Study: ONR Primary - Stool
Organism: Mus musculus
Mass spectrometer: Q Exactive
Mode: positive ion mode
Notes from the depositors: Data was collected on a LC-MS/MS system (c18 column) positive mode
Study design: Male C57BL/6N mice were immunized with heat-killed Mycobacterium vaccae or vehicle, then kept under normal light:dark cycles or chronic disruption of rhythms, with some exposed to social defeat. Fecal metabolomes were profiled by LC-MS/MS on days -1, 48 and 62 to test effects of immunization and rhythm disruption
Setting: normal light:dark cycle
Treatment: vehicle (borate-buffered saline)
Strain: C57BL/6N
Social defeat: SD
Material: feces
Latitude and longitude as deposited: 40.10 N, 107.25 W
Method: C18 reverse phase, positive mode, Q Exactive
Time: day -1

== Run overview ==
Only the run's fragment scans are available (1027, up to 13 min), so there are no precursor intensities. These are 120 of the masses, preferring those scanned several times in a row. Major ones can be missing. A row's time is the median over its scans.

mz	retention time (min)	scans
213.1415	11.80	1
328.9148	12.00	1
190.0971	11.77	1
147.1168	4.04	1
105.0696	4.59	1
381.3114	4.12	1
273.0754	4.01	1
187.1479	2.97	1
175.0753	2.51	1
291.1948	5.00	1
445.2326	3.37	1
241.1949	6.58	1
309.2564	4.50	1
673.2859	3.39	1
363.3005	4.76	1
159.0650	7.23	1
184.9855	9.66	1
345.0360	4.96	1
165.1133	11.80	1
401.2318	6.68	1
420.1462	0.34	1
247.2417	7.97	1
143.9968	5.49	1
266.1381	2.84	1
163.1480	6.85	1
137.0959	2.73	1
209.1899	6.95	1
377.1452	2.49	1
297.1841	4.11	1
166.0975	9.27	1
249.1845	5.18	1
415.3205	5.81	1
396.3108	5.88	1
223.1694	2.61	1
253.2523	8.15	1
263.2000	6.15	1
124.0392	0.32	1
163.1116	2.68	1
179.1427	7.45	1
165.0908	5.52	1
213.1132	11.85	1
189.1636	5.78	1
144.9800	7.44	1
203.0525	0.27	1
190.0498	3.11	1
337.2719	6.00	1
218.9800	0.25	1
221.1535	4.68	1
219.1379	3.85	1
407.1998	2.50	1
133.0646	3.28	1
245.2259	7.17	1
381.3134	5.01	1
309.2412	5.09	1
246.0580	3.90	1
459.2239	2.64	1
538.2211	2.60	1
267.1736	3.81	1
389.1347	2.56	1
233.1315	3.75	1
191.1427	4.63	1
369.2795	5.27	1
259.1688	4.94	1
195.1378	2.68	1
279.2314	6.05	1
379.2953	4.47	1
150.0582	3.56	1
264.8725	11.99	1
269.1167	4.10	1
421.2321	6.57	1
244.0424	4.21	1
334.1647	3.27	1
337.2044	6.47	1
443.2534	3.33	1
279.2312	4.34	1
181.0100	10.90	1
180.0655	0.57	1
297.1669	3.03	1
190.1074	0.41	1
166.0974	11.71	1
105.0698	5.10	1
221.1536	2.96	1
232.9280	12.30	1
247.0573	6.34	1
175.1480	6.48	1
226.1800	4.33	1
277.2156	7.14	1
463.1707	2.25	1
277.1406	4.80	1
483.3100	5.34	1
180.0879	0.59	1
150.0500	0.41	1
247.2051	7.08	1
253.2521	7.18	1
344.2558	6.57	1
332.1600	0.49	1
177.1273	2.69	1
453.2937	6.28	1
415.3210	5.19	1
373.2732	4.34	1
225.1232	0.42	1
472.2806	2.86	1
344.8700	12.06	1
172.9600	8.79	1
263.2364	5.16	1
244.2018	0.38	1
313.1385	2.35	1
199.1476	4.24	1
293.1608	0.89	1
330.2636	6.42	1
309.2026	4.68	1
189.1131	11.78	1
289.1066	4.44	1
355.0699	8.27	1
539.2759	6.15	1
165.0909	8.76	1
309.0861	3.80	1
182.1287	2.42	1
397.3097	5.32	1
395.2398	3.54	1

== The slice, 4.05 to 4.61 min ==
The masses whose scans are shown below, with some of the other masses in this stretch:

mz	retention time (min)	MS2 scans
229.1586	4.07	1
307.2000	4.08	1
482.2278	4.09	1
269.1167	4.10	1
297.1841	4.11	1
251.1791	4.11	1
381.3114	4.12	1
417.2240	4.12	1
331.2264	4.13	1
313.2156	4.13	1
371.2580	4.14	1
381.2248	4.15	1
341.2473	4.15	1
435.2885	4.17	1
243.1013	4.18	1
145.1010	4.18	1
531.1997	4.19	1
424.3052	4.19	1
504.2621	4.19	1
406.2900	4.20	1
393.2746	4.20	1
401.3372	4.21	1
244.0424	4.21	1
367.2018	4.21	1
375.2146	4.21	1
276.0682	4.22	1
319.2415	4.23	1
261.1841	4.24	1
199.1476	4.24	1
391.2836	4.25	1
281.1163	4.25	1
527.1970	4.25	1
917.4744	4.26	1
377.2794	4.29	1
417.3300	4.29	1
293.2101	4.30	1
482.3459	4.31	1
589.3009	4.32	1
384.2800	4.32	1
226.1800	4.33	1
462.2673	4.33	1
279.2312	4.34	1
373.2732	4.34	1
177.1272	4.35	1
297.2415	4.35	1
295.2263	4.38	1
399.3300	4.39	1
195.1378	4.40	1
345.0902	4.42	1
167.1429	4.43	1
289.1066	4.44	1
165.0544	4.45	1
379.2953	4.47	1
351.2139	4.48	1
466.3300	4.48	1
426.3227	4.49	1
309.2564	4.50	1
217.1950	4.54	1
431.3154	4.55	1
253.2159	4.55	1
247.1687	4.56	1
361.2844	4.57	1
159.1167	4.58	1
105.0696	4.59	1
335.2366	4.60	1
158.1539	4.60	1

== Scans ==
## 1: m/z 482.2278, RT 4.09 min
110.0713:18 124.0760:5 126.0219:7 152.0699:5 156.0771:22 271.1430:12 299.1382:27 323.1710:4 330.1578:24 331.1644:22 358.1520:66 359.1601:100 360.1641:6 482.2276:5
Ion C26H32N3O6+, likely [M+H]+ of C26H31N3O6; structure open. This scan alone may not settle the call.
Annotated peaks: 110.0713 C5H8N3+; 124.0760 C7H10NO+; 152.0699 C8H10NO2+; 156.0771 C6H10N3O2+; 271.1430 C16H19N2O2+; 299.1382 C17H19N2O3+; 330.1578 C18H22N2O4+•; 331.1644 C18H23N2O4+; 358.1520 C19H22N2O5+•; 359.1601 C19H23N2O5+; 482.2276 C26H32N3O6+ (precursor)

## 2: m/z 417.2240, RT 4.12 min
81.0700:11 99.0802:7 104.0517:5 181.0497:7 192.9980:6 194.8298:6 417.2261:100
Ion formula probably C22H34NaO6+.
Annotated peaks: 81.0700 C6H9+; 99.0802 C6H11O+; 181.0497 C9H9O4+; 417.2261 C22H34NaO6+ (precursor)

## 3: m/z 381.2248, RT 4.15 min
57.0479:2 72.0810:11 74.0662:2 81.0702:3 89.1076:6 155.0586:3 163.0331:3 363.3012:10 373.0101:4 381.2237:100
Fragments with one fitting formula: 89.1076 C4H13N2+, 81.0702 C6H9+, 72.0810 C4H10N+.

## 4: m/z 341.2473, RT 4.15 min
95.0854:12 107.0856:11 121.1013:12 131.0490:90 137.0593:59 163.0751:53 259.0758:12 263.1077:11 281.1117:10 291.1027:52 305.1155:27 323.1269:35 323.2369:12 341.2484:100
Ion formula probably C23H33O2+. This scan alone may not settle the call.
Annotated peaks: 95.0854 C7H11+; 107.0856 C8H11+; 121.1013 C9H13+; 131.0490 C9H7O+; 137.0593 C8H9O2+; 163.0751 C10H11O2+; 323.2369 C23H31O+ (loss of H2O); 341.2484 C23H33O2+ (precursor)
Candidates for C23H32O2 [M+H]+, with the chance of each: C#CC1(C(C)=O)CCC2C3CCC4CC(=O)CCC4(C)C3CCC21C, p=0.11; C=CC1=CCC2C3CC=C4CC(OC(C)=O)CCC4(C)C3CCC12C, p=0.03; none of these, p=0.86

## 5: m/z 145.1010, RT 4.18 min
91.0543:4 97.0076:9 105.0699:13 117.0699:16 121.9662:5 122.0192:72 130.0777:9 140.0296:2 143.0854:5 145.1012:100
Composition C11H13+; not identified further.

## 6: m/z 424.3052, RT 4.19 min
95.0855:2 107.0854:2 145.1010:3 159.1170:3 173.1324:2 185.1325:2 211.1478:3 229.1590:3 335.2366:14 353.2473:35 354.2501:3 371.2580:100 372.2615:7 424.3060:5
[M+NH4]+ of C24H38O5; probably 3-Dehydrocholic acid, CC(CCC(=O)O)C1CCC2C3C(O)CC4CC(=O)CCC4(C)C3CC(O)C12C or a near isomer. Class: Steroids and steroid derivatives.
Annotated peaks: 335.2366 C24H31O+; 353.2473 C24H33O2+; 371.2580 C24H35O3+ (loss of 2 H2O + NH3); 424.3060 C24H42NO5+ (precursor)
Candidates for C24H38O5 [M+NH4]+, with the chance of each: 3-Dehydrocholic acid, CC(CCC(=O)O)C1CCC2C3C(O)CC4CC(=O)CCC4(C)C3CC(O)C12C, p=0.39; none of these, p=0.61

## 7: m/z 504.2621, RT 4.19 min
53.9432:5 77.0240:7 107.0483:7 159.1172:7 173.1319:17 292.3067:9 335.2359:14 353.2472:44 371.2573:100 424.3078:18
Composition C24H42NO8S+; not identified further. This scan alone may not settle the call. Some main peaks are unassigned, so the spectrum may be mixed.

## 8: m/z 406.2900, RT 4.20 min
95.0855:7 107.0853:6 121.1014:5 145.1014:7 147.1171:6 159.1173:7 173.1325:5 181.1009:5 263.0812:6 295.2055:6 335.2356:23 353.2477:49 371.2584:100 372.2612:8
Ion formula probably C22H41NNaO4+. Another ion of the same compound would help confirm this.

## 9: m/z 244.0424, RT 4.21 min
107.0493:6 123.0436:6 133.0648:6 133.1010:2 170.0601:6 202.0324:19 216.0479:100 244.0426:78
Ion formula probably C13H10NO2S+.
Annotated peaks: 107.0493 C7H7O+; 123.0436 C7H7O2+; 170.0601 C11H8NO+ (loss of C2H2OS); 202.0324 C11H8NOS+ (loss of C2H2O); 216.0479 C12H10NOS+ (loss of CO); 244.0426 C13H10NO2S+ (precursor)

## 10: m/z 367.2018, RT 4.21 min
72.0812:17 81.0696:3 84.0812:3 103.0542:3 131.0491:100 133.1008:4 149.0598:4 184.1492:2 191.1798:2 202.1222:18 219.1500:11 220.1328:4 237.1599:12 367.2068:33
Ion C22H27N2O3+, likely [M+H]+ of C22H26N2O3; structure open.
Annotated peaks: 72.0812 C4H10N+; 131.0491 C9H7O+; 202.1222 C13H16NO+; 219.1500 C13H19N2O+; 220.1328 C13H18NO2+; 237.1599 C13H21N2O2+
Candidates for C22H26N2O3 [M+H]+, with the chance of each: O=C(C=Cc1ccccc1)NCCCCNC(=O)CCc1ccc(O)cc1 (in silico), p=0.13; O=C(C=Cc1ccccc1)NCCCCNC(=O)C(O)Cc1ccccc1 (in silico), p=0.05; none of these, p=0.82

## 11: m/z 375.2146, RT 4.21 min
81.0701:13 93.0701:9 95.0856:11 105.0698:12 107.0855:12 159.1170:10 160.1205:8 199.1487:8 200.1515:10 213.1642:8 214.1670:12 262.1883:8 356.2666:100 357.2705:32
Ion formula probably C20H32NaO5+. This scan alone may not settle the call. Some main peaks are unassigned, so the spectrum may be mixed.

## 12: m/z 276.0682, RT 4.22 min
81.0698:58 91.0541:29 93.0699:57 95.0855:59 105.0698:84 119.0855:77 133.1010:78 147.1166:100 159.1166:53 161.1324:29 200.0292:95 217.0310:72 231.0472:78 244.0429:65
Ion formula probably C14H14NO3S+. This scan alone may not settle the call.
Annotated peaks: 81.0698 C6H9+; 91.0541 C7H7+; 93.0699 C7H9+; 105.0698 C8H9+; 119.0855 C9H11+; 200.0292 C12H8OS+•; 217.0310 C12H9O2S+ (loss of C2H5NO); 231.0472 C13H11O2S+ (loss of CH3NO); 244.0429 C13H10NO2S+ (loss of CH4O)

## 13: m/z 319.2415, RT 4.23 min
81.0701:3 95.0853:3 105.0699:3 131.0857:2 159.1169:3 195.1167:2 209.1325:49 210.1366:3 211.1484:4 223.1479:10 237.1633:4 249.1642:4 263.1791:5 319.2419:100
Ion formula probably C24H31+. The call may need more than this one scan.
Annotated peaks: 81.0701 C6H9+; 95.0853 C7H11+; 105.0699 C8H9+; 131.0857 C10H11+; 159.1169 C12H15+; 195.1167 C15H15+; 209.1325 C16H17+; 211.1484 C16H19+; 223.1479 C17H19+ (loss of C7H12); 237.1633 C18H21+ (loss of C6H10); 249.1642 C19H21+ (loss of C5H10); 263.1791 C20H23+ (loss of C4H8); 319.2419 C24H31+ (precursor)

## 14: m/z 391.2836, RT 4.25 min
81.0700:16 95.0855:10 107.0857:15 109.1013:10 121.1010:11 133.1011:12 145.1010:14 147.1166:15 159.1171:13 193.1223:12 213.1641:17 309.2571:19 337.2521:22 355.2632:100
Ion C24H39O4+, likely [M+H]+ of C24H38O4; structure open.
Annotated peaks: 81.0700 C6H9+; 95.0855 C7H11+; 107.0857 C8H11+; 109.1013 C8H13+; 121.1010 C9H13+; 133.1011 C10H13+; 145.1010 C11H13+; 147.1166 C11H15+; 159.1171 C12H15+; 193.1223 C12H17O2+; 213.1641 C16H21+; 309.2571 C23H33+; 337.2521 C24H33O+ (loss of 3 H2O); 355.2632 C24H35O2+ (loss of 2 H2O)
Candidates for C24H38O4 [M+H]+, with the chance of each: 3alpha,12beta-Dihydroxy-5beta-chol-9(11)-en-24-oic Acid, CC(CCC(=O)O)C1CCC2C3CCC4CC(O)CCC4(C)C3=CC(O)C12C, p=0.15; 3beta-Hydroxy-11-oxo-5beta-cholan-24-oic Acid, CC(CCC(=O)O)C1CCC2C3CCC4CC(O)CCC4(C)C3C(=O)CC12C, p=0.08; 3alpha,7beta-Dihydroxy-5beta-chol-22-en-24-oic Acid, CC(C=CC(=O)O)C1CCC2C3C(O)CC4CC(O)CCC4(C)C3CCC12C, p=0.06; 7beta-Hydroxy-12-oxo-5beta-cholan-24-oic Acid, CC(CCC(=O)O)C1CCC2C3C(O)CC4CCCCC4(C)C3CC(=O)C12C, p=0.05; 3beta,6beta-Dihydroxychol-4-en-24-oic Acid, CC(CCC(=O)O)C1CCC2C3CC(O)C4=CC(O)CCC4(C)C3CCC12C, p=0.04; none of these, p=0.62

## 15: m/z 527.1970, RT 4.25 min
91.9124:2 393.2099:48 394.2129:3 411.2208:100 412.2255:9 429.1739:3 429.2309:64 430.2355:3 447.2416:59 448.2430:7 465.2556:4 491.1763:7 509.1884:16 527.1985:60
Losses from the precursor: H2O to 509.1884, SO3 to 447.2416. Tentative formulas, best first: C25H36ClN2O6S+ 0.13.

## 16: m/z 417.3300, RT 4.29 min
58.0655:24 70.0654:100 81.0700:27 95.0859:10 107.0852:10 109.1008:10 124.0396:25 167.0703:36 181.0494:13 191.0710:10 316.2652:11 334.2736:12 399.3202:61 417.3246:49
Losses from the precursor: H2O to 399.3202. Tentative formulas, best first: C22H45N2O5+ 0.89. The first would be C22H44N2O5 as [M+H]+. Assuming C22H45N2O5+: fragment formulas: 399.3202 C22H43N2O4+, 334.2736 C21H36NO2+, 191.0710 C11H11O3+, 181.0494 C9H9O4+, 167.0703 C9H11O3+, 124.0396 C6H6NO2+, 109.1008 C8H13+, 107.0852 C8H11+, 95.0859 C7H11+, 81.0700 C6H9+, 70.0654 C4H8N+, 58.0655 C3H8N+.

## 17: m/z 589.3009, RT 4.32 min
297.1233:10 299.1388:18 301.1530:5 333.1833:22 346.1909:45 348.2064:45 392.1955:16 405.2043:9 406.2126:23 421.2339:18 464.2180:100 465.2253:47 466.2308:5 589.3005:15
Ion C33H41N4O6+, likely [M+H]+ of C33H40N4O6; structure open.
Annotated peaks: 297.1233 C17H17N2O3+; 299.1388 C17H19N2O3+; 333.1833 C21H23N3O+•; 346.1909 C22H24N3O+; 348.2064 C22H26N3O+; 392.1955 C23H26N3O3+; 406.2126 C24H28N3O3+; 421.2339 C22H33N2O6+; 464.2180 C26H30N3O5+; 589.3005 C33H41N4O6+ (precursor)
Candidates for C33H40N4O6 [M+H]+, with the chance of each: CC=C1C(=CC2=NC(=Cc3[nH]c(CC4NC(=O)C(CC)=C4C)c(C)c3CCC(=O)O)C(CCC(=O)O)=C2C)NC(=O)C1C (in silico), p=0.10; none of these, p=0.90

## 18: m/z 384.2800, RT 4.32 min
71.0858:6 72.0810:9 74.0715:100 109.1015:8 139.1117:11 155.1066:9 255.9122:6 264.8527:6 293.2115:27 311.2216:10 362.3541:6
Fragments with one fitting formula: 155.1066 C9H15O2+, 139.1117 C9H15O+, 109.1015 C8H13+, 74.0715 C2H8N3+, 72.0810 C4H10N+, 71.0858 C5H11+.

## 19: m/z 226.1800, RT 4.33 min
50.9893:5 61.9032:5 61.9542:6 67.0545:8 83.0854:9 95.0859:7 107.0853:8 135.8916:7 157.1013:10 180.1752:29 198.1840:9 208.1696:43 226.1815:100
Ion C13H24NO2+, likely [M+H]+ of C13H23NO2; structure open.
Annotated peaks: 67.0545 C5H7+; 83.0854 C6H11+; 95.0859 C7H11+; 107.0853 C8H11+; 180.1752 C12H22N+ (loss of CH2O2); 208.1696 C13H22NO+ (loss of H2O); 226.1815 C13H24NO2+ (precursor)

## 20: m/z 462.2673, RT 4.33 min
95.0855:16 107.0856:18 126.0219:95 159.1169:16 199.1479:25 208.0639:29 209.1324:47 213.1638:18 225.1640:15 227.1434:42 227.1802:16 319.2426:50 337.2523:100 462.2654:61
Ion formula probably C26H40NO4S+.
Annotated peaks: 95.0855 C7H11+; 107.0856 C8H11+; 126.0219 C2H8NO3S+; 159.1169 C12H15+; 199.1479 C15H19+; 208.0639 C7H14NO4S+; 209.1324 C16H17+; 213.1638 C16H21+; 225.1640 C17H21+; 227.1434 C16H19O+; 227.1802 C17H23+; 319.2426 C24H31+; 337.2523 C24H33O+; 462.2654 C26H40NO4S+ (precursor)

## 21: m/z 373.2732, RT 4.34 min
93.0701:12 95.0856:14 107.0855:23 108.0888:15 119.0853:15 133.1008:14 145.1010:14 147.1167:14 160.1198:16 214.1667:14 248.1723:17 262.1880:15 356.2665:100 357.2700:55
Ion formula probably C24H37O3+. Some main peaks are unassigned, so the spectrum may be mixed.

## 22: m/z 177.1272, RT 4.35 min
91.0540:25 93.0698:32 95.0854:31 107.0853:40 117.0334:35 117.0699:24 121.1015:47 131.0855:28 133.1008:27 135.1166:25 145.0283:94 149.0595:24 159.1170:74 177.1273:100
Composition C12H17O+; not identified further. This scan alone may not settle the call.
Annotated peaks: 91.0540 C7H7+ (loss of C5H10O); 93.0698 C7H9+ (loss of C5H8O); 95.0854 C7H11+ (loss of C5H6O); 107.0853 C8H11+ (loss of C4H6O); 117.0699 C9H9+ (loss of C3H8O); 121.1015 C9H13+ (loss of C3H4O); 131.0855 C10H11+ (loss of C2H6O); 133.1008 C10H13+ (loss of C2H4O); 135.1166 C10H15+ (loss of C2H2O); 159.1170 C12H15+ (loss of H2O); 177.1273 C12H17O+ (precursor)

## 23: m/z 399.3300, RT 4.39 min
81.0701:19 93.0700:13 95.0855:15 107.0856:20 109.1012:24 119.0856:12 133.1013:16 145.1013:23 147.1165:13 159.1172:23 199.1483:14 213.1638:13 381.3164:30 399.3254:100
Fragments with one fitting formula: 159.1172 C12H15+, 147.1165 C11H15+, 145.1013 C11H13+, 133.1013 C10H13+, 119.0856 C9H11+, 109.1012 C8H13+, 107.0856 C8H11+, 95.0855 C7H11+, 93.0700 C7H9+, 81.0701 C6H9+.

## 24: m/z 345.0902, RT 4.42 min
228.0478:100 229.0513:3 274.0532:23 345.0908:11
Tentative formulas, best first: C17H17N2O4S+ 0.64; C11H18N2NaO9+ 0.36. The first would be C17H16N2O4S as [M+H]+. Assuming C17H17N2O4S+: assigned product ions: 274.0532 C14H12NO3S+, 228.0478 C13H10NOS+.

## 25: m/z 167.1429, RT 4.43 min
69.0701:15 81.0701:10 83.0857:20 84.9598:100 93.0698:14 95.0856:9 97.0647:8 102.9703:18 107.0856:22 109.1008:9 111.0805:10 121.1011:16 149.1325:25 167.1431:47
Composition C11H19O+; not identified further.
Annotated peaks: 69.0701 C5H9+ (loss of C6H10O); 81.0701 C6H9+ (loss of C5H10O); 83.0857 C6H11+ (loss of C5H8O); 93.0698 C7H9+ (loss of C4H10O); 95.0856 C7H11+ (loss of C4H8O); 97.0647 C6H9O+ (loss of C5H10); 107.0856 C8H11+ (loss of C3H8O); 109.1008 C8H13+ (loss of C3H6O); 111.0805 C7H11O+ (loss of C4H8); 121.1011 C9H13+ (loss of C2H6O); 149.1325 C11H17+ (loss of H2O); 167.1431 C11H19O+ (precursor)

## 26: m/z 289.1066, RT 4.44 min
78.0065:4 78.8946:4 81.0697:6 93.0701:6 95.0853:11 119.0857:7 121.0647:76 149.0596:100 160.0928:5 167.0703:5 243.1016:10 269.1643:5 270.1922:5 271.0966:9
Ion C16H17O5+, likely [M+H]+ of C16H16O5; structure open.
Annotated peaks: 81.0697 C6H9+; 93.0701 C7H9+; 95.0853 C7H11+; 119.0857 C9H11+; 121.0647 C8H9O+; 149.0596 C9H9O2+; 167.0703 C9H11O3+; 243.1016 C15H15O3+ (loss of CH2O2); 271.0966 C16H15O4+ (loss of H2O)

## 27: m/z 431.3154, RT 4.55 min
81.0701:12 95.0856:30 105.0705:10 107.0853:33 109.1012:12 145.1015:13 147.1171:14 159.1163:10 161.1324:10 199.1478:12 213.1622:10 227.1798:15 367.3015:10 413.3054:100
Composition C27H43O4+; not identified further. Class: Steroids and steroid derivatives. This scan alone may not settle the call.
Annotated peaks: 81.0701 C6H9+; 95.0856 C7H11+; 105.0705 C8H9+; 107.0853 C8H11+; 109.1012 C8H13+; 145.1015 C11H13+; 147.1171 C11H15+; 159.1163 C12H15+; 161.1324 C12H17+; 199.1478 C15H19+; 227.1798 C17H23+; 413.3054 C27H41O3+ (loss of H2O)

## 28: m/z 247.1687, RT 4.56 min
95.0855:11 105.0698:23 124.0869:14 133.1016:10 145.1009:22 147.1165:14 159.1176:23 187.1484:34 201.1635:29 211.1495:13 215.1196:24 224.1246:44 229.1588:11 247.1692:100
Composition C16H23O2+; not identified further.
Annotated peaks: 95.0855 C7H11+; 105.0698 C8H9+; 133.1016 C10H13+; 145.1009 C11H13+; 147.1165 C11H15+; 159.1176 C12H15+ (loss of C4H8O2); 187.1484 C14H19+ (loss of C2H4O2); 201.1635 C15H21+ (loss of CH2O2); 229.1588 C16H21O+ (loss of H2O); 247.1692 C16H23O2+ (precursor)
Candidates for C16H22O2 [M+H]+, with the chance of each: C=C1CCCC2(C)CC3OC(=O)C4(CC4)C3CC12, p=0.22; C=C1CC2CC3C(=C)CCCC3(C)CC2OC1=O, p=0.08; none of these, p=0.70

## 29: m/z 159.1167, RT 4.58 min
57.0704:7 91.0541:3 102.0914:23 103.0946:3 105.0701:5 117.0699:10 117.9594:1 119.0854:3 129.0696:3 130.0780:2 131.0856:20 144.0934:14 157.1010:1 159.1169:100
Composition C12H15+; not identified further.
Annotated peaks: 57.0704 C4H9+; 91.0541 C7H7+ (loss of C5H8); 105.0701 C8H9+ (loss of C4H6); 117.0699 C9H9+ (loss of C3H6); 119.0854 C9H11+ (loss of C3H4); 129.0696 C10H9+ (loss of C2H6); 131.0856 C10H11+ (loss of C2H4); 144.0934 C11H12+•; 159.1169 C12H15+ (precursor)

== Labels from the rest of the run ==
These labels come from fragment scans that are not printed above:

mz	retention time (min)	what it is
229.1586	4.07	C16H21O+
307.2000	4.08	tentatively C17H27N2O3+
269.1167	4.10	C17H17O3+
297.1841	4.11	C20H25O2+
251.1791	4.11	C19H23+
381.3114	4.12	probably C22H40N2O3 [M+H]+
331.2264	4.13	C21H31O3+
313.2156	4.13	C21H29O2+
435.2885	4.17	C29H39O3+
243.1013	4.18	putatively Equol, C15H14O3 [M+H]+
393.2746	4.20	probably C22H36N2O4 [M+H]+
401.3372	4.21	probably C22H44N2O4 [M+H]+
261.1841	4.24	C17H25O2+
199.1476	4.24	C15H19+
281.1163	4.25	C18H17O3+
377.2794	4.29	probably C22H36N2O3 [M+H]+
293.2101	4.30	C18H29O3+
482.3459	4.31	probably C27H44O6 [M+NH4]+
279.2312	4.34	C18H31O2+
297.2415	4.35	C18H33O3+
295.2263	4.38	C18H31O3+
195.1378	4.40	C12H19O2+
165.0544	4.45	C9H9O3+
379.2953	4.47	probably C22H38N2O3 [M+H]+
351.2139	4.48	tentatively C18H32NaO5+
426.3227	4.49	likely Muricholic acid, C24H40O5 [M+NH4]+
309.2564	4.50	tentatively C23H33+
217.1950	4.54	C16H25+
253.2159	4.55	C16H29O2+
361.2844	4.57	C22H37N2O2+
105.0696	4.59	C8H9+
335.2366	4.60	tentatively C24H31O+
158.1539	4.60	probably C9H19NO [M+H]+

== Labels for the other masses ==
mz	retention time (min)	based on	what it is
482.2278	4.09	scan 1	probably C26H31N3O6 [M+H]+
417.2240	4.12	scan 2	tentatively C22H34NaO6+
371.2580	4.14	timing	probably [M+H-2H2O]+ of the molecule that gives 424.3052 (likely 3-Dehydrocholic acid or an isomer)
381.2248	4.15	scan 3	unknown
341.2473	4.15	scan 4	tentatively C23H33O2+
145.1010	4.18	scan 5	probably C11H13+
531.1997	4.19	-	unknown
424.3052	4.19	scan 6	likely 3-Dehydrocholic acid or an isomer, C24H38O5 [M+NH4]+
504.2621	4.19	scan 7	probably C24H42NO8S+ (the spectrum may be mixed)
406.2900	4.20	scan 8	tentatively C22H41NNaO4+
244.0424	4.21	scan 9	tentatively C13H10NO2S+
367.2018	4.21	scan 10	probably C22H26N2O3 [M+H]+
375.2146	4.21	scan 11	tentatively C20H32NaO5+ (the spectrum may be mixed)
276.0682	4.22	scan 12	tentatively C14H14NO3S+
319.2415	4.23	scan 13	tentatively C24H31+
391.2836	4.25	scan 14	probably C24H38O4 [M+H]+
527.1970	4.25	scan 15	unknown
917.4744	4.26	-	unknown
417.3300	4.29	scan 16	unknown
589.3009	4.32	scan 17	probably C33H40N4O6 [M+H]+
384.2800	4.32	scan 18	unknown
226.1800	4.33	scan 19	probably C13H23NO2 [M+H]+
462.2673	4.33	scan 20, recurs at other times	tentatively C26H40NO4S+ (perhaps background, or a peak's tail)
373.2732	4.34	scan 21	tentatively C24H37O3+ (the spectrum may be mixed)
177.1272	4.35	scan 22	probably C12H17O+
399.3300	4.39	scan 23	unknown
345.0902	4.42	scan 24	unknown
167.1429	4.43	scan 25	C11H19O+
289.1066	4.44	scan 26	probably C16H16O5 [M+H]+
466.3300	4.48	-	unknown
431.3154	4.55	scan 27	probably C27H43O4+
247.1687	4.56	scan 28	C16H23O2+
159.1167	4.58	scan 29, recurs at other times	C12H15+ (perhaps background, or a peak's tail)

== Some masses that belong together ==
- At 4.19 min, 2 masses probably come from one molecule, likely 3-Dehydrocholic acid or an isomer (C24H38O5): 424.3052 [M+NH4]+ and 371.2580 [M+H-2H2O]+.